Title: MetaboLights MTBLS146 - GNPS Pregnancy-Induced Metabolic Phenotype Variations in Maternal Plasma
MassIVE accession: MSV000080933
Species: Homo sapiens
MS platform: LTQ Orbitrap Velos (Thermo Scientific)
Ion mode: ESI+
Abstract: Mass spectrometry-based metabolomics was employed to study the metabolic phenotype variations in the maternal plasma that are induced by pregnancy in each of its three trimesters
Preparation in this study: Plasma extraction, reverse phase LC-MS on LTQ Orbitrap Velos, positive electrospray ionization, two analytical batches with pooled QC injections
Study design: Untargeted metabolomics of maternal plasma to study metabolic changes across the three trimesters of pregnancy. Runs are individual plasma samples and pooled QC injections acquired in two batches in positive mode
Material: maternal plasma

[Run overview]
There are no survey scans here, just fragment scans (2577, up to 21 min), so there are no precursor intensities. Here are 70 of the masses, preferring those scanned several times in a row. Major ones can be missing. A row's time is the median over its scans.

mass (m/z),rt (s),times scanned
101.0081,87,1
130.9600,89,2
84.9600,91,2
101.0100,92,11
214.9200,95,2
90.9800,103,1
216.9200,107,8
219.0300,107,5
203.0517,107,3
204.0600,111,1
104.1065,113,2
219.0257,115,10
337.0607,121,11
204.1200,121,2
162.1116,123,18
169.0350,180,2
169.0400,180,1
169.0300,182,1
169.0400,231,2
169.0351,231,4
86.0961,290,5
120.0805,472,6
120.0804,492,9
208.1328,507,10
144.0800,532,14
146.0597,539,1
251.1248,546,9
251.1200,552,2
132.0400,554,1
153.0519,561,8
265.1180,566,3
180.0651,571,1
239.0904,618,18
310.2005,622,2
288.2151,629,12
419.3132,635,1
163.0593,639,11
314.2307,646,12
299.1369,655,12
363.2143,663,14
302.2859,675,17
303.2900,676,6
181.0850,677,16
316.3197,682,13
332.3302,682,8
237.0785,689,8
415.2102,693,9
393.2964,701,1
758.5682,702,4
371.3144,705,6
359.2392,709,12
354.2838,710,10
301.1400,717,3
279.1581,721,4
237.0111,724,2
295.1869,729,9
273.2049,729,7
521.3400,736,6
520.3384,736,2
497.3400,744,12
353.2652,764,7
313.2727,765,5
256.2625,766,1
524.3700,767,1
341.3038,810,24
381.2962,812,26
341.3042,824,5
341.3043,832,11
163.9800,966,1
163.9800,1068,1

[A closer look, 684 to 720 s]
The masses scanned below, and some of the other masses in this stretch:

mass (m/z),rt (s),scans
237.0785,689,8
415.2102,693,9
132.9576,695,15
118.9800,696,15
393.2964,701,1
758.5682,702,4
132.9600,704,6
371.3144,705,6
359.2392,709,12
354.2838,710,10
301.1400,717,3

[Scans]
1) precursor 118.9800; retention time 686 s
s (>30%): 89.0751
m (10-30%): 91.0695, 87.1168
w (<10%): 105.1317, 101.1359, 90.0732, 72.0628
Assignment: Likely inorganic or metal-containing ion. A better scan would help confirm this. Estimated probability 0.78.

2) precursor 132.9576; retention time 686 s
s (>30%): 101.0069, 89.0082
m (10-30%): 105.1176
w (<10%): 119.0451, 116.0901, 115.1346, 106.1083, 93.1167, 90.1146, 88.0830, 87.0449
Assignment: Likely inorganic or metal-containing ion. A better scan would help confirm this. Estimated probability 0.77.

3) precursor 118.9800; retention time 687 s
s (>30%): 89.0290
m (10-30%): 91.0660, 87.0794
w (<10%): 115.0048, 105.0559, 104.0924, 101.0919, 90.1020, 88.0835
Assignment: Likely inorganic or metal-containing ion. A better scan would help confirm this. Estimated probability 0.78.

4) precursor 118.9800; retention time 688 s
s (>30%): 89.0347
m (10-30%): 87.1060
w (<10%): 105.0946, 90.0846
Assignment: Likely inorganic or metal-containing ion. A better scan would help confirm this. Estimated probability 0.78.

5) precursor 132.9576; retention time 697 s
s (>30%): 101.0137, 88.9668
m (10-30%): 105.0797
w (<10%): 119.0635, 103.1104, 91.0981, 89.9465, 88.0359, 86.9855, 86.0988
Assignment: Likely inorganic or metal-containing ion. A better scan would help confirm this. Estimated probability 0.68.

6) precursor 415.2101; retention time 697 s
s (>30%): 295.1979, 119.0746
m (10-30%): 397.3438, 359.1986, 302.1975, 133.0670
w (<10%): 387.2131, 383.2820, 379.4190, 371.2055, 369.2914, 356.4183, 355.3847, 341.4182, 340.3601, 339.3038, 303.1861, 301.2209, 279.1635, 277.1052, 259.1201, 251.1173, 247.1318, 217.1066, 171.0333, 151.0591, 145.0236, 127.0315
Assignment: Ion formula probably C24H31O6+. A better scan would help confirm this. Much of the strong signal is not assigned to this ion.

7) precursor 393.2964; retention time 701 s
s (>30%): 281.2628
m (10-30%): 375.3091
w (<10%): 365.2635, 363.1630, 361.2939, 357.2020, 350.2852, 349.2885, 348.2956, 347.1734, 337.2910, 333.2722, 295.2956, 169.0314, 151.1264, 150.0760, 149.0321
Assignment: Ion formula probably C22H42NaO4+. Another ion of the same compound would help confirm this. Much of the strong signal is not assigned to this ion.

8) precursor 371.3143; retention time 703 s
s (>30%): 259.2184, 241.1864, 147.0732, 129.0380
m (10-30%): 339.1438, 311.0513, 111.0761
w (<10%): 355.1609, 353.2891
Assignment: Ion formula probably C22H43O4+. A better scan would help confirm this. Much of the strong signal is not assigned to this ion.

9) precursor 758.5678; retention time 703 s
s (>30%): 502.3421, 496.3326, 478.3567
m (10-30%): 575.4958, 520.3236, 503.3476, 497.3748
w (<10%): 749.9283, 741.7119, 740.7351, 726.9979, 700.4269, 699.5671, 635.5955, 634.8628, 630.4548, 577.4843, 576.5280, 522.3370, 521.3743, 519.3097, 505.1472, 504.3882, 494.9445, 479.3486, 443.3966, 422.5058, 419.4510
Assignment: Ion formula probably C42H81NO8P+. A better scan would help confirm this. Estimated probability 0.63.
Peaks: m/z 479.3486 C25H52O6P+; m/z 497.3748 C29H54O4P+

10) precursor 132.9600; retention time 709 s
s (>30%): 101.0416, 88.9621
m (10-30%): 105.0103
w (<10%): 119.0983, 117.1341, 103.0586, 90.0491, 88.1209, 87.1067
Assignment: Likely inorganic or metal-containing ion. A better scan would help confirm this. Estimated probability 0.78.

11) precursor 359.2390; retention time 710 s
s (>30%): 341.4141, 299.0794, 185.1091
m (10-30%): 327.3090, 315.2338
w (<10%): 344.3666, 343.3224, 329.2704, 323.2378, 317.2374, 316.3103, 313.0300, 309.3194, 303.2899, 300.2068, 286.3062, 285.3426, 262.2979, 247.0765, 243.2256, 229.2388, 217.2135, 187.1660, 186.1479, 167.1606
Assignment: Likely siloxane background ion. A better scan would help confirm this. Estimated probability 0.93.

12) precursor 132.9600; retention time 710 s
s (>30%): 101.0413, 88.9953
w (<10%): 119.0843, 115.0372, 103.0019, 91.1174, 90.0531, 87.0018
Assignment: Likely inorganic or metal-containing ion. A better scan would help confirm this. Estimated probability 0.78.

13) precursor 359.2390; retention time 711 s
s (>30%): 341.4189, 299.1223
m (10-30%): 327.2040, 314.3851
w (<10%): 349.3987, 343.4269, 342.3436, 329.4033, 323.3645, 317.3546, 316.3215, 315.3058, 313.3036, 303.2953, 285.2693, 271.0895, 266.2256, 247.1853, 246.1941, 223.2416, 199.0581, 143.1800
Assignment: Likely siloxane background ion. A better scan would help confirm this. Estimated probability 0.93.

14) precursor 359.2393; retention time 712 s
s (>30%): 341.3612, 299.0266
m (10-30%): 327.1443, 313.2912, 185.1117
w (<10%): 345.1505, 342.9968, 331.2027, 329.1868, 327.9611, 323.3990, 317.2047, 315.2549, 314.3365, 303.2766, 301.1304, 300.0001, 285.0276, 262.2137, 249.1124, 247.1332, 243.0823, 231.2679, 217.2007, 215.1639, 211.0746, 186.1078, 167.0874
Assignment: Likely siloxane background ion. A better scan would help confirm this. Estimated probability 0.93.

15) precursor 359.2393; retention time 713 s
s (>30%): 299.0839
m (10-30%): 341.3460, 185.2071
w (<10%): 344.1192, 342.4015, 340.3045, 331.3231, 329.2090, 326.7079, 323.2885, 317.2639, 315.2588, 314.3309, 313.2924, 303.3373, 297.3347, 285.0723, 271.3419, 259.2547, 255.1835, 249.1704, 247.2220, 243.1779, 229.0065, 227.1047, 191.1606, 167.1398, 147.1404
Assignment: Likely siloxane background ion. A better scan would help confirm this. Estimated probability 0.93.

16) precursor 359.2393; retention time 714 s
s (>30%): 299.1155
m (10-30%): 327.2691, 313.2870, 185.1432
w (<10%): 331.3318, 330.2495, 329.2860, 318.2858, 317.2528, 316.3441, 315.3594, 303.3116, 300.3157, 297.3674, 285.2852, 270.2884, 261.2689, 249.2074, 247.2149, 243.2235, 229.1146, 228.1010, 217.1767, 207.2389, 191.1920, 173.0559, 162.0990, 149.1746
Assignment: Likely siloxane background ion. A better scan would help confirm this. Estimated probability 0.93.

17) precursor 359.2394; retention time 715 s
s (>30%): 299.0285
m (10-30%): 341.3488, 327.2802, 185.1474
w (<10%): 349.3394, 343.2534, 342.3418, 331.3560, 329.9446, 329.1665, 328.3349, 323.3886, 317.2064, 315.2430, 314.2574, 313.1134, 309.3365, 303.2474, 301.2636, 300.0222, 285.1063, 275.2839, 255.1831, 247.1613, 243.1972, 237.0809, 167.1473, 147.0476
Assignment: Likely siloxane background ion. A better scan would help confirm this. Estimated probability 0.93.

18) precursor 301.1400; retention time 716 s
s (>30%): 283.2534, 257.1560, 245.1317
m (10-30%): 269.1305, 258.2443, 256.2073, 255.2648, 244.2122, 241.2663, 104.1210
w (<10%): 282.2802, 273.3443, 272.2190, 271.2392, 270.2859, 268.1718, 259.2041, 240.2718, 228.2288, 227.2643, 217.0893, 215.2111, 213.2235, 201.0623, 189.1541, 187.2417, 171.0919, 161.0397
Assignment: Ion formula probably C16H22NaO4+. Another ion of the same compound would help confirm this. Much of the strong signal is not assigned to this ion.

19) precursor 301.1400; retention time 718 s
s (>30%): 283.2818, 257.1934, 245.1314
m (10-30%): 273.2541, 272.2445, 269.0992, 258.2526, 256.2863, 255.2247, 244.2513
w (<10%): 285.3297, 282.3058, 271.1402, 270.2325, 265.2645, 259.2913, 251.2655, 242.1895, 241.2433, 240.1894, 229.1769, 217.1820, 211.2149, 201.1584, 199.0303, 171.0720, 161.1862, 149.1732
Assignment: Ion formula C16H22NaO4+; adduct and structure open. Another ion of the same compound would help confirm this. Much of the strong signal is not assigned to this ion.

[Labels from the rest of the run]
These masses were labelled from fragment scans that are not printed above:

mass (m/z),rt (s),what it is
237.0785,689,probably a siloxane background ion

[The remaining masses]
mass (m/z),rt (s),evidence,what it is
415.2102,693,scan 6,tentatively C24H31O6+ (the spectrum may be mixed)
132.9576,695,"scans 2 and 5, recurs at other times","probably an inorganic or metal-containing ion (perhaps background, or a peak's tail)"
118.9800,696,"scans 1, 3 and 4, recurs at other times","probably an inorganic or metal-containing ion (perhaps background, or a peak's tail)"
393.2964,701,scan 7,tentatively C22H42NaO4+ (the spectrum may be mixed)
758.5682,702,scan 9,tentatively C42H81NO8P+
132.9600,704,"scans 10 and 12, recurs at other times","probably an inorganic or metal-containing ion (perhaps background, or a peak's tail)"
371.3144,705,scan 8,tentatively C22H43O4+ (the spectrum may be mixed)
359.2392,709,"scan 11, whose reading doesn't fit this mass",unknown
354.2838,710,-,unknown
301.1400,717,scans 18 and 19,tentatively C16H22NaO4+ (the spectrum may be mixed)